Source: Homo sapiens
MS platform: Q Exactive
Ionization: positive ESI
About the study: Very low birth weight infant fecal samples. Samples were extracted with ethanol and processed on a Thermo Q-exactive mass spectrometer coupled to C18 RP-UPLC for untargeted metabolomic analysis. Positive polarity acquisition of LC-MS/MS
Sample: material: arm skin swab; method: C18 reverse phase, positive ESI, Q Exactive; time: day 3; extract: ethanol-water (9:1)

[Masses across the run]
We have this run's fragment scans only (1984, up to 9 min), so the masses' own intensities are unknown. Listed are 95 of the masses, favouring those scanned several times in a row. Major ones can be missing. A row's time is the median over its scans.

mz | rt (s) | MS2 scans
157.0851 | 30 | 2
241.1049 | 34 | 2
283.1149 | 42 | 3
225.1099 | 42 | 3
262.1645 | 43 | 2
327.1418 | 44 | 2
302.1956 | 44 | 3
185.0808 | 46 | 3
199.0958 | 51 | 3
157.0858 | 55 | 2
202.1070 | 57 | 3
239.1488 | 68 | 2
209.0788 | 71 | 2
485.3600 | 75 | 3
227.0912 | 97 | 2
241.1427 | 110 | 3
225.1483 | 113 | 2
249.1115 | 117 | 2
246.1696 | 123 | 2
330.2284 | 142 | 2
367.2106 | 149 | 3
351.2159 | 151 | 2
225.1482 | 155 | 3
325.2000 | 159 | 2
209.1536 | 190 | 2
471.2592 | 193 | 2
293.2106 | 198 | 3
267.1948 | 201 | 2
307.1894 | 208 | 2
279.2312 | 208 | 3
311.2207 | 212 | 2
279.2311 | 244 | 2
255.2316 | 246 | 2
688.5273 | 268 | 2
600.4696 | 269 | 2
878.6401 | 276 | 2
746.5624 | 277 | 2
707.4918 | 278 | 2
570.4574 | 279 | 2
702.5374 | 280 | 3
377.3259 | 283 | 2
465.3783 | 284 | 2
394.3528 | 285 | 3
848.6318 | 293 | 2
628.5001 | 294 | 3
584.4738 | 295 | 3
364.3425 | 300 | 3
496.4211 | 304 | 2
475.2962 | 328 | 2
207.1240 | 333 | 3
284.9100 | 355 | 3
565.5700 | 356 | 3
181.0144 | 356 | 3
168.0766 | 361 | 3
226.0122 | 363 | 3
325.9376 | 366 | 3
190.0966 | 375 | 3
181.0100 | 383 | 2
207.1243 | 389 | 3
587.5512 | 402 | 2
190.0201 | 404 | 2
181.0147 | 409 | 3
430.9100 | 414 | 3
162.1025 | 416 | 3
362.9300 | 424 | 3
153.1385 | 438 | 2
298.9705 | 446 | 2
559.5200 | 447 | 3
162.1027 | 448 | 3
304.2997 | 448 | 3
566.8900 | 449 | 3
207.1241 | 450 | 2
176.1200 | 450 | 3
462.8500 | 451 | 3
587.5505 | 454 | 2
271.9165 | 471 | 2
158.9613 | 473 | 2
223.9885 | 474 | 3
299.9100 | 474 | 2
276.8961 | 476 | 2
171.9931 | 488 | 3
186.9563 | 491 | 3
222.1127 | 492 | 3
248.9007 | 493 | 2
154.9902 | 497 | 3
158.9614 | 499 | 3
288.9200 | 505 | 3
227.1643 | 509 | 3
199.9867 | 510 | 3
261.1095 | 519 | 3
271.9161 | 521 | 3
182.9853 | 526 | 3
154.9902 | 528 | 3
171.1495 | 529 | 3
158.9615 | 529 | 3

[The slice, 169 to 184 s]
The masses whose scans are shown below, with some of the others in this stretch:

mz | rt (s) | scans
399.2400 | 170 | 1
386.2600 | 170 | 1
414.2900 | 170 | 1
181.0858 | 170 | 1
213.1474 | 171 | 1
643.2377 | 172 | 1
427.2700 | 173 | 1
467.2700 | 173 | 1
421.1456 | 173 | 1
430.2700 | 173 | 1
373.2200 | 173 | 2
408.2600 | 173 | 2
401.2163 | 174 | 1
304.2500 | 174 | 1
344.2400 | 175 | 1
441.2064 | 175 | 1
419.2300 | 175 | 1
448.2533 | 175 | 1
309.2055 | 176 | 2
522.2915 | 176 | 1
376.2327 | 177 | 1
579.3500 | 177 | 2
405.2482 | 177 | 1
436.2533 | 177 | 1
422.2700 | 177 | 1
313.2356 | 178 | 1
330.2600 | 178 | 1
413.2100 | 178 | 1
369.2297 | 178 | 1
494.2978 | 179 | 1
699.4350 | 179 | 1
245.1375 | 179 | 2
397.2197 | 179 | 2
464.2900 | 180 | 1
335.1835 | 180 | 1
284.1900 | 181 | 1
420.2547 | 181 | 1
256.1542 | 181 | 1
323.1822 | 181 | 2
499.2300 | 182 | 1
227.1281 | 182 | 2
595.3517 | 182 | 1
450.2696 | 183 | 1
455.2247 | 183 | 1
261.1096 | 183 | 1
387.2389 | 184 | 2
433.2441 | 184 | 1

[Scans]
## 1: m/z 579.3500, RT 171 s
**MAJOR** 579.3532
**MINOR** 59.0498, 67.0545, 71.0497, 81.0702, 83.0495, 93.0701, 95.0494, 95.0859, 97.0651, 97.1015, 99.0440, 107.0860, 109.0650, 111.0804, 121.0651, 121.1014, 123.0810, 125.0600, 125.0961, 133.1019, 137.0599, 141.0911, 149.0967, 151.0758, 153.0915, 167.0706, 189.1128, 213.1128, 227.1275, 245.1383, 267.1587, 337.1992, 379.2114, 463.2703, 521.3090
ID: Tentative formulas, best first: C32H51O9+, score 0.21. Fragments with one fitting formula: 149.0967 C10H13O+, 133.1019 C10H13+, 125.0600 C7H9O2+, 121.1014 C9H13+, 121.0651 C8H9O+, 109.0650 C7H9O+, 107.0860 C8H11+, 97.1015 C7H13+, 97.0651 C6H9O+, 95.0859 C7H11+, 95.0494 C6H7O+, 93.0701 C7H9+, 83.0495 C5H7O+, 81.0702 C6H9+, 71.0497 C4H7O+, 67.0545 C5H7+, 59.0498 C3H7O+.

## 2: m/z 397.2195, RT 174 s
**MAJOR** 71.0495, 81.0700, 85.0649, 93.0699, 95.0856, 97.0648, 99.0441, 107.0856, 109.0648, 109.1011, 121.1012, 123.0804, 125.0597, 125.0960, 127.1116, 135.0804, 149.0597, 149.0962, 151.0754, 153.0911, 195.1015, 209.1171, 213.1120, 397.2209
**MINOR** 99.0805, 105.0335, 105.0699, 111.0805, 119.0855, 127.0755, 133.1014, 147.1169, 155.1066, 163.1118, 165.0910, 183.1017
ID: Best ion formula, uncertain: C19H34NaO7+. This ion alone may not settle the call.
Annotated peaks:
  397.2209 precursor
  213.1120 C11H17O4+
  209.1171 C12H17O3+
  195.1015 C11H15O3+
  183.1017 C10H15O3+
  165.0910 C10H13O2+
  163.1118 C11H15O+
  155.1066 C9H15O2+
  153.0911 C9H13O2+
  151.0754 C9H11O2+
  149.0962 C10H13O+
  149.0597 C9H9O2+
  147.1169 C11H15+
  135.0804 C9H11O+
  133.1014 C10H13+
  127.1116 C8H15O+
  127.0755 C7H11O2+
  125.0597 C7H9O2+
  121.1012 C9H13+
  119.0855 C9H11+
  111.0805 C7H11O+
  109.1011 C8H13+
  109.0648 C7H9O+
  107.0856 C8H11+
  105.0699 C8H9+
  105.0335 C7H5O+
  99.0805 C6H11O+
  99.0441 C5H7O2+
  97.0648 C6H9O+
  95.0856 C7H11+
  93.0699 C7H9+
  85.0649 C5H9O+
  81.0700 C6H9+
  71.0495 C4H7O+

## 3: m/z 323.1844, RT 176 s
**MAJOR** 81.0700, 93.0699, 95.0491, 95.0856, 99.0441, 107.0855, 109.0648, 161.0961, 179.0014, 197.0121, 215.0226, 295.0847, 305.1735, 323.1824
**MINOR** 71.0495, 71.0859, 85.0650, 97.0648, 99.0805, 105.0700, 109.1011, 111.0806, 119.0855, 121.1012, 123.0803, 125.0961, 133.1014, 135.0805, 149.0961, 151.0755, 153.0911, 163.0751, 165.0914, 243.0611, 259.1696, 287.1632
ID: Precursor loses H2O to 305.1735, 2 H2O to 287.1632, CH2O2 + H2O to 259.1696. Fragments with one fitting formula: 133.1014 C10H13+, 121.1012 C9H13+, 119.0855 C9H11+, 109.1011 C8H13+, 107.0855 C8H11+, 105.0700 C8H9+, 95.0856 C7H11+, 93.0699 C7H9+, 85.0650 C5H9O+, 81.0700 C6H9+, 71.0859 C5H11+, 71.0495 C4H7O+.

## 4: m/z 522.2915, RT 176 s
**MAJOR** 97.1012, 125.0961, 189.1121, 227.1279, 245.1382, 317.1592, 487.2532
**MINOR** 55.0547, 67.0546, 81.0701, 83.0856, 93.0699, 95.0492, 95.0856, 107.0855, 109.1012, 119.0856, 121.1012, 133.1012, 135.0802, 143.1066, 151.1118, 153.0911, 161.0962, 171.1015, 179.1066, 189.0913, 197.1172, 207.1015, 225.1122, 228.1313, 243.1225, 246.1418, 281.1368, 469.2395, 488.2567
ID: Best ion formula, uncertain: C24H44NO11+.
Annotated peaks:
  487.2532 C24H39O10+
  317.1592 C15H25O7+
  281.1368 C15H21O5+
  245.1382 C12H21O5+
  243.1225 C12H19O5+
  227.1279 C12H19O4+
  225.1122 C12H17O4+
  207.1015 C12H15O3+
  197.1172 C11H17O3+
  189.1121 C9H17O4+
  189.0913 C12H13O2+
  179.1066 C11H15O2+
  171.1015 C9H15O3+
  161.0962 C11H13O+
  153.0911 C9H13O2+
  151.1118 C10H15O+
  143.1066 C8H15O2+
  135.0802 C9H11O+
  133.1012 C10H13+
  121.1012 C9H13+
  119.0856 C9H11+
  109.1012 C8H13+
  107.0855 C8H11+
  97.1012 C7H13+
  95.0856 C7H11+
  95.0492 C6H7O+
  93.0699 C7H9+
  83.0856 C6H11+
  81.0701 C6H9+
  67.0546 C5H7+
  55.0547 C4H7+

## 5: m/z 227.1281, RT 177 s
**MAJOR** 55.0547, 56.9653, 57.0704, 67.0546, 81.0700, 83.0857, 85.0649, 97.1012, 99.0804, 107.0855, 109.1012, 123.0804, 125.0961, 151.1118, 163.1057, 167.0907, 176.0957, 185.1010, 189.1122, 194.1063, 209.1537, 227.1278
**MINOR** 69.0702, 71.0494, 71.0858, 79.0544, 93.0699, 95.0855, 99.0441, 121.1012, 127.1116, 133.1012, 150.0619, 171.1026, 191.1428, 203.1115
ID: Ion formula C12H19O4+; adduct and structure open. This scan alone may not settle the call.
Annotated peaks:
  227.1278 precursor
  189.1122 C9H17O4+
  171.1026 C9H15O3+
  151.1118 C10H15O+
  133.1012 C10H13+
  127.1116 C8H15O+
  121.1012 C9H13+
  109.1012 C8H13+
  107.0855 C8H11+
  99.0804 C6H11O+
  99.0441 C5H7O2+
  97.1012 C7H13+
  95.0855 C7H11+
  93.0699 C7H9+
  85.0649 C5H9O+
  83.0857 C6H11+
  81.0700 C6H9+
  79.0544 C6H7+
  71.0858 C5H11+
  71.0494 C4H7O+
  69.0702 C5H9+
  67.0546 C5H7+
  57.0704 C4H9+
  55.0547 C4H7+

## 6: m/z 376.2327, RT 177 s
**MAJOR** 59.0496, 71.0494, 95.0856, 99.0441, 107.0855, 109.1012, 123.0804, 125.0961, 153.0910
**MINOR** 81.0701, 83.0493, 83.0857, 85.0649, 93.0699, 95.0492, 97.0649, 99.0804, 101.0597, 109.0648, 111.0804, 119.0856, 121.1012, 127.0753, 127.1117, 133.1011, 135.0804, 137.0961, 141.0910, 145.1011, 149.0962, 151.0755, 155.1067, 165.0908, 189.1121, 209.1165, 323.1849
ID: Ion C18H34NO7+, likely [M+NH4]+ of C18H30O7; structure open. This scan alone may not settle the call.
Annotated peaks:
  323.1849 C18H27O5+
  189.1121 C9H17O4+
  165.0908 C10H13O2+
  155.1067 C9H15O2+
  153.0910 C9H13O2+
  151.0755 C9H11O2+
  149.0962 C10H13O+
  145.1011 C11H13+
  141.0910 C8H13O2+
  137.0961 C9H13O+
  135.0804 C9H11O+
  133.1011 C10H13+
  127.1117 C8H15O+
  127.0753 C7H11O2+
  121.1012 C9H13+
  119.0856 C9H11+
  111.0804 C7H11O+
  109.1012 C8H13+
  109.0648 C7H9O+
  107.0855 C8H11+
  101.0597 C5H9O2+
  99.0804 C6H11O+
  99.0441 C5H7O2+
  97.0649 C6H9O+
  95.0856 C7H11+
  95.0492 C6H7O+
  93.0699 C7H9+
  85.0649 C5H9O+
  83.0857 C6H11+
  83.0493 C5H7O+
  81.0701 C6H9+
  71.0494 C4H7O+
  59.0496 C3H7O+

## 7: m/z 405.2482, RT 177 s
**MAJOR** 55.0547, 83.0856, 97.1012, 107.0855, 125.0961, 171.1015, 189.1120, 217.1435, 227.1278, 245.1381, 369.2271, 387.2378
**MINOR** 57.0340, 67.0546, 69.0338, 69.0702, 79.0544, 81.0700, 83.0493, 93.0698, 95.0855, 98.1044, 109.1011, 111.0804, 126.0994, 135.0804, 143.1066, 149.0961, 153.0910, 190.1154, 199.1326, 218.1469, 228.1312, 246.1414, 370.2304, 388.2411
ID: Best ion formula, uncertain: C20H37O8+.
Annotated peaks:
  387.2378 C20H35O7+
  369.2271 C20H33O6+
  245.1381 C12H21O5+
  227.1278 C12H19O4+
  217.1435 C11H21O4+
  199.1326 C11H19O3+
  189.1120 C9H17O4+
  171.1015 C9H15O3+
  153.0910 C9H13O2+
  149.0961 C10H13O+
  143.1066 C8H15O2+
  135.0804 C9H11O+
  107.0855 C8H11+
  97.1012 C7H13+
  83.0856 C6H11+
  81.0700 C6H9+
  79.0544 C6H7+
  69.0702 C5H9+
  69.0338 C4H5O+
  67.0546 C5H7+
  57.0340 C3H5O+
  55.0547 C4H7+

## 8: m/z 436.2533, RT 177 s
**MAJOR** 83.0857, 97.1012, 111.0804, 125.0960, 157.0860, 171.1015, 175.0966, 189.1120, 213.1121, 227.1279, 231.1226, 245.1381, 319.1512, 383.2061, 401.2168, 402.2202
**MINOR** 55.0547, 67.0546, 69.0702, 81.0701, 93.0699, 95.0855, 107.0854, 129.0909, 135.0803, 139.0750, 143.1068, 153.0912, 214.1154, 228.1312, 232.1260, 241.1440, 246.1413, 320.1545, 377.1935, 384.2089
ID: Best ion formula, uncertain: C20H38NO9+.
Annotated peaks:
  401.2168 C20H33O8+
  383.2061 C20H31O7+
  245.1381 C12H21O5+
  231.1226 C11H19O5+
  227.1279 C12H19O4+
  213.1121 C11H17O4+
  189.1120 C9H17O4+
  175.0966 C8H15O4+
  171.1015 C9H15O3+
  157.0860 C8H13O3+
  153.0912 C9H13O2+
  139.0750 C8H11O2+
  135.0803 C9H11O+
  129.0909 C7H13O2+
  111.0804 C7H11O+
  107.0854 C8H11+
  97.1012 C7H13+
  93.0699 C7H9+
  83.0857 C6H11+
  69.0702 C5H9+
  67.0546 C5H7+
  55.0547 C4H7+

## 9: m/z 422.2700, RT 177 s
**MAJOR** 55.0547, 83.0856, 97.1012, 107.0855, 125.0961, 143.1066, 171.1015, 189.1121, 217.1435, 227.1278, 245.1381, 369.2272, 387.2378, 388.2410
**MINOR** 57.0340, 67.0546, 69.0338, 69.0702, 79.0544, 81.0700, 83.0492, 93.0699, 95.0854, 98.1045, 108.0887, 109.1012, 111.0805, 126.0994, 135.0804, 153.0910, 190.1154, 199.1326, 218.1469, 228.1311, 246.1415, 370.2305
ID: Fragments with one fitting formula: 107.0855 C8H11+, 97.1012 C7H13+, 83.0856 C6H11+, 81.0700 C6H9+, 79.0544 C6H7+, 69.0702 C5H9+, 69.0338 C4H5O+, 67.0546 C5H7+, 55.0547 C4H7+.

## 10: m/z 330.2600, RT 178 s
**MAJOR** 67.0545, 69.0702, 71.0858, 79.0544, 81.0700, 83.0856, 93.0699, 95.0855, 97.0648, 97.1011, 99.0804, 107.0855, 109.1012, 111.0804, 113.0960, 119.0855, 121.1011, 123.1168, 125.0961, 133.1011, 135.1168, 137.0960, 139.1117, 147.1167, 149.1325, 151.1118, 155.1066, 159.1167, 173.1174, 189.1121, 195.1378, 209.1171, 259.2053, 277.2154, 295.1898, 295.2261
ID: Fragments with one fitting formula: 123.1168 C9H15+, 121.1011 C9H13+, 119.0855 C9H11+, 109.1012 C8H13+, 107.0855 C8H11+, 97.1011 C7H13+, 95.0855 C7H11+, 93.0699 C7H9+, 83.0856 C6H11+, 81.0700 C6H9+, 79.0544 C6H7+, 71.0858 C5H11+, 69.0702 C5H9+, 67.0545 C5H7+.

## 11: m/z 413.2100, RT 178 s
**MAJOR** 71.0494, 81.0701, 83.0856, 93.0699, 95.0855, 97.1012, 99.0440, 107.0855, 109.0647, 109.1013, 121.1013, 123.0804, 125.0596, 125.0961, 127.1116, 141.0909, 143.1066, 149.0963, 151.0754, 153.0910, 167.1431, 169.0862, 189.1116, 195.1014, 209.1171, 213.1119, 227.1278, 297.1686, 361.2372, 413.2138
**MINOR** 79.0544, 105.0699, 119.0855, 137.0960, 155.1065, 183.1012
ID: Tentative formulas, best first: C20H33N2O5S+, score 0.21. Fragments with one fitting formula: 121.1013 C9H13+, 119.0855 C9H11+, 109.1013 C8H13+, 107.0855 C8H11+, 105.0699 C8H9+, 97.1012 C7H13+, 95.0855 C7H11+, 93.0699 C7H9+, 83.0856 C6H11+, 81.0701 C6H9+, 79.0544 C6H7+, 71.0494 C4H7O+.

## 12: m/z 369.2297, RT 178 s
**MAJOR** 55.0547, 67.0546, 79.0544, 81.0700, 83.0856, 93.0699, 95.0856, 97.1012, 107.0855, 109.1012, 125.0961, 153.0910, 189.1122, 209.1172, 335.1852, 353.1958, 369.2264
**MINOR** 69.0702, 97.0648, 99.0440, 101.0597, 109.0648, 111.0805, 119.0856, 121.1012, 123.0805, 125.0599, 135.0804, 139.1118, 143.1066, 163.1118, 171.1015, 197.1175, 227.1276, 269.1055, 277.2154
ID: Fragments with one fitting formula: 121.1012 C9H13+, 119.0856 C9H11+, 109.1012 C8H13+, 107.0855 C8H11+, 97.1012 C7H13+, 95.0856 C7H11+, 93.0699 C7H9+, 83.0856 C6H11+, 81.0700 C6H9+, 79.0544 C6H7+, 69.0702 C5H9+, 67.0546 C5H7+, 55.0547 C4H7+.

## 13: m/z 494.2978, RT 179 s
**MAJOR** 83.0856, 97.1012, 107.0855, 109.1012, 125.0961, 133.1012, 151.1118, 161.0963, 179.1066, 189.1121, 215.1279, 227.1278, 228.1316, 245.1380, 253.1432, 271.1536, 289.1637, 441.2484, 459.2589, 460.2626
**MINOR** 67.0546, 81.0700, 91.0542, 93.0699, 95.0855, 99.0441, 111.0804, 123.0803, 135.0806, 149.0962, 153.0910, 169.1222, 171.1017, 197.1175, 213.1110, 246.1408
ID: Best ion formula, uncertain: C23H44NO10+.
Annotated peaks:
  459.2589 C23H39O9+
  441.2484 C23H37O8+
  289.1637 C14H25O6+
  271.1536 C14H23O5+
  253.1432 C14H21O4+
  245.1380 C12H21O5+
  227.1278 C12H19O4+
  215.1279 C11H19O4+
  213.1110 C11H17O4+
  197.1175 C11H17O3+
  189.1121 C9H17O4+
  179.1066 C11H15O2+
  171.1017 C9H15O3+
  169.1222 C10H17O2+
  161.0963 C11H13O+
  153.0910 C9H13O2+
  151.1118 C10H15O+
  149.0962 C10H13O+
  135.0806 C9H11O+
  133.1012 C10H13+
  111.0804 C7H11O+
  109.1012 C8H13+
  107.0855 C8H11+
  99.0441 C5H7O2+
  97.1012 C7H13+
  95.0855 C7H11+
  93.0699 C7H9+
  91.0542 C7H7+
  83.0856 C6H11+
  81.0700 C6H9+
  67.0546 C5H7+

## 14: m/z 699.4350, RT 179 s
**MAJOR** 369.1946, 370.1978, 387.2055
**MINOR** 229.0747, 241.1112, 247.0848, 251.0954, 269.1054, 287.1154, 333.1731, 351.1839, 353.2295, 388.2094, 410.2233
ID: Best ion formula, uncertain: C37H63O12+. This scan alone may not settle the call. Some main peaks are unassigned, so the spectrum may be mixed.

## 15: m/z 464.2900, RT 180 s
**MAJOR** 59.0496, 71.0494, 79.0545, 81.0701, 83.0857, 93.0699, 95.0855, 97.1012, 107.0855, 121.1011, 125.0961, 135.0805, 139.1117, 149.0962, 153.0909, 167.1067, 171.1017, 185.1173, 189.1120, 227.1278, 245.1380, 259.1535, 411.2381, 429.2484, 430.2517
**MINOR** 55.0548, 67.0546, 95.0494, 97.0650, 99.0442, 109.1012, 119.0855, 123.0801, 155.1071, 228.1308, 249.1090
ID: Fragments with one fitting formula: 155.1071 C9H15O2+, 121.1011 C9H13+, 119.0855 C9H11+, 109.1012 C8H13+, 107.0855 C8H11+, 97.1012 C7H13+, 95.0855 C7H11+, 95.0494 C6H7O+, 93.0699 C7H9+, 83.0857 C6H11+, 81.0701 C6H9+, 79.0545 C6H7+, 71.0494 C4H7O+, 67.0546 C5H7+, 59.0496 C3H7O+, 55.0548 C4H7+.

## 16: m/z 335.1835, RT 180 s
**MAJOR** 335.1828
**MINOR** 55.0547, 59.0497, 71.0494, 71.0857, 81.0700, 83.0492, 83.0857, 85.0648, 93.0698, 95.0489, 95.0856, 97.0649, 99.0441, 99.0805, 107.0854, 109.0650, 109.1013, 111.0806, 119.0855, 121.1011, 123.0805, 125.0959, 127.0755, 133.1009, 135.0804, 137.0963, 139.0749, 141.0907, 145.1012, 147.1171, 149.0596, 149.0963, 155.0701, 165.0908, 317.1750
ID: Ion C17H28NaO5+, likely [M+Na]+ of C17H28O5; structure open. This scan alone may not settle the call.
Annotated peaks:
  335.1828 precursor
  165.0908 C10H13O2+
  155.0701 C8H11O3+
  149.0963 C10H13O+
  149.0596 C9H9O2+
  147.1171 C11H15+
  145.1012 C11H13+
  141.0907 C8H13O2+
  139.0749 C8H11O2+
  137.0963 C9H13O+
  135.0804 C9H11O+
  133.1009 C10H13+
  127.0755 C7H11O2+
  121.1011 C9H13+
  119.0855 C9H11+
  111.0806 C7H11O+
  109.1013 C8H13+
  109.0650 C7H9O+
  107.0854 C8H11+
  99.0805 C6H11O+
  99.0441 C5H7O2+
  97.0649 C6H9O+
  95.0856 C7H11+
  95.0489 C6H7O+
  93.0698 C7H9+
  85.0648 C5H9O+
  83.0857 C6H11+
  83.0492 C5H7O+
  81.0700 C6H9+
  71.0857 C5H11+
  71.0494 C4H7O+
  59.0497 C3H7O+
  55.0547 C4H7+

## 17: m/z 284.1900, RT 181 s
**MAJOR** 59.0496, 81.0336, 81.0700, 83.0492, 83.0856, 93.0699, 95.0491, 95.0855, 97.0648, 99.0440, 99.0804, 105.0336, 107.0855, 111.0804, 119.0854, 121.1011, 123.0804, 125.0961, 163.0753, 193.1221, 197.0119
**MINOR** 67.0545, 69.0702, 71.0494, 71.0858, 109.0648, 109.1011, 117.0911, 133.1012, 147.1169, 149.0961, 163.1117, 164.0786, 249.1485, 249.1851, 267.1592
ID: Fragments with one fitting formula: 147.1169 C11H15+, 133.1012 C10H13+, 121.1011 C9H13+, 119.0854 C9H11+, 109.1011 C8H13+, 107.0855 C8H11+, 95.0855 C7H11+, 93.0699 C7H9+, 83.0856 C6H11+, 81.0700 C6H9+, 71.0858 C5H11+, 71.0494 C4H7O+, 69.0702 C5H9+, 67.0545 C5H7+, 59.0496 C3H7O+.

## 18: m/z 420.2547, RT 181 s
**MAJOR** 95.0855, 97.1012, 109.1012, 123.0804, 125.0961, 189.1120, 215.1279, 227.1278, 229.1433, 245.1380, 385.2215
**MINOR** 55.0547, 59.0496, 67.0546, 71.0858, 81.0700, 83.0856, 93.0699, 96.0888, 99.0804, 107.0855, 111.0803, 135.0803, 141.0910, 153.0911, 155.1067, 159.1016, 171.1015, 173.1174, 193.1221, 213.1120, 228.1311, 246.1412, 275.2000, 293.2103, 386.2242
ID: Fragments with one fitting formula: 109.1012 C8H13+, 107.0855 C8H11+, 97.1012 C7H13+, 95.0855 C7H11+, 93.0699 C7H9+, 83.0856 C6H11+, 81.0700 C6H9+, 71.0858 C5H11+, 67.0546 C5H7+, 59.0496 C3H7O+, 55.0547 C4H7+.

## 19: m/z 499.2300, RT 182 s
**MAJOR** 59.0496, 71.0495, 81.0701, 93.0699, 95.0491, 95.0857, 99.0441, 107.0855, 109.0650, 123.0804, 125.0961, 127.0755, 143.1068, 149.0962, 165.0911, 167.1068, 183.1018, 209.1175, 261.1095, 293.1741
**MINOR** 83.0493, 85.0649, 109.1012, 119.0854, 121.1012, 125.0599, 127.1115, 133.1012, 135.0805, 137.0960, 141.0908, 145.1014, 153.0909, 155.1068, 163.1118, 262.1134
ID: Ion C26H36NaO8+, likely [2M+Na]+ of C13H18O4; structure open. Likely class: Benzene and substituted derivatives. This ion alone may not settle the call.
Annotated peaks:
  261.1095 C13H18NaO4+
  209.1175 C12H17O3+
  183.1018 C10H15O3+
  167.1068 C10H15O2+
  165.0911 C10H13O2+
  163.1118 C11H15O+
  155.1068 C9H15O2+
  153.0909 C9H13O2+
  149.0962 C10H13O+
  145.1014 C11H13+
  143.1068 C8H15O2+
  141.0908 C8H13O2+
  137.0960 C9H13O+
  135.0805 C9H11O+
  133.1012 C10H13+
  127.1115 C8H15O+
  127.0755 C7H11O2+
  125.0599 C7H9O2+
  121.1012 C9H13+
  119.0854 C9H11+
  109.1012 C8H13+
  109.0650 C7H9O+
  107.0855 C8H11+
  99.0441 C5H7O2+
  95.0857 C7H11+
  95.0491 C6H7O+
  93.0699 C7H9+
  85.0649 C5H9O+
  83.0493 C5H7O+
  81.0701 C6H9+
  71.0495 C4H7O+
  59.0496 C3H7O+

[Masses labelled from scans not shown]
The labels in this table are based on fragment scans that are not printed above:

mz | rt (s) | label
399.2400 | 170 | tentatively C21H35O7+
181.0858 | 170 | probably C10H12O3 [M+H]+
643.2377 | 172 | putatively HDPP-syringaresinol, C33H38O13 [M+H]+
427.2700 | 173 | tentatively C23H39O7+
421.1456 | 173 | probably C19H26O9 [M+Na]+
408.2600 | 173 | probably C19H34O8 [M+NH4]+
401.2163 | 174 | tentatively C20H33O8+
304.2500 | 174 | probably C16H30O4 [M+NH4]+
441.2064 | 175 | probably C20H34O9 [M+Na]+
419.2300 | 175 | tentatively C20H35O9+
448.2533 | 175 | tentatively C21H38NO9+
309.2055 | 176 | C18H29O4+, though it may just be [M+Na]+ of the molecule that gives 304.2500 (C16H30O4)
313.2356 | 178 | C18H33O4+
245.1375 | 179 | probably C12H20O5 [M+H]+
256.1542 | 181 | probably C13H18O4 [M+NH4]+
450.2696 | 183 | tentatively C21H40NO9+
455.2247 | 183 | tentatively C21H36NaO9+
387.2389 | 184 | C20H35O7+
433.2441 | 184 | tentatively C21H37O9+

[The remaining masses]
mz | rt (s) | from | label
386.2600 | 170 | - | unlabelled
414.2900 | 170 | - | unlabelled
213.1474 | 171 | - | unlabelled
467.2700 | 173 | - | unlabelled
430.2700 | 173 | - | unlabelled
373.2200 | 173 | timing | probably [M+H-H2O]+ of the molecule that gives 408.2600 (C19H34O8)
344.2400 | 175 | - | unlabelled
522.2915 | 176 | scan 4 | tentatively C24H44NO11+
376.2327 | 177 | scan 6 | probably C18H30O7 [M+NH4]+
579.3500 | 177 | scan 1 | unlabelled
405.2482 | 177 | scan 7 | tentatively C20H37O8+
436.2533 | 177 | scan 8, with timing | probably [M+NH4]+ of the molecule that gives 441.2064 (C20H34O9)
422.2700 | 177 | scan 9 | unlabelled
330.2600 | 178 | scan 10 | unlabelled
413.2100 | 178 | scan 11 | unlabelled
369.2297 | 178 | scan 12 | unlabelled
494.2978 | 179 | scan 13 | tentatively C23H44NO10+
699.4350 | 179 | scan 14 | tentatively C37H63O12+ (the spectrum may be mixed)
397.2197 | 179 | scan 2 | tentatively C19H34NaO7+
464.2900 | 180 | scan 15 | unlabelled
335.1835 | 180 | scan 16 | probably C17H28O5 [M+Na]+
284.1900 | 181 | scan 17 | unlabelled
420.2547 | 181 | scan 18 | unlabelled
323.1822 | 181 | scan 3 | unlabelled
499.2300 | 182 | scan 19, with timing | probably [2M+Na]+ of the molecule that gives 256.1542 (C13H18O4)
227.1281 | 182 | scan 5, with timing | probably [M+H-H2O]+ of the molecule that gives 245.1375 (C12H20O5)
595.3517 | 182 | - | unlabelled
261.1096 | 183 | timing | probably [M+Na]+ of the molecule that gives 256.1542 (C13H18O4)

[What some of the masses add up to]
- At 173 s, 2 masses probably come from one molecule, C19H34O8: 408.2600 [M+NH4]+ and 373.2200 [M+H-H2O]+.
- At 175 s, 2 masses probably come from one molecule, C20H34O9: 441.2064 [M+Na]+ and 436.2533 [M+NH4]+.
- At 179 s, 2 masses probably come from one molecule, C12H20O5: 245.1375 [M+H]+ and 227.1281 [M+H-H2O]+.
- At 181 s, 3 masses probably come from one molecule, C13H18O4: 256.1542 [M+NH4]+, 261.1096 [M+Na]+ and 499.2300 [2M+Na]+.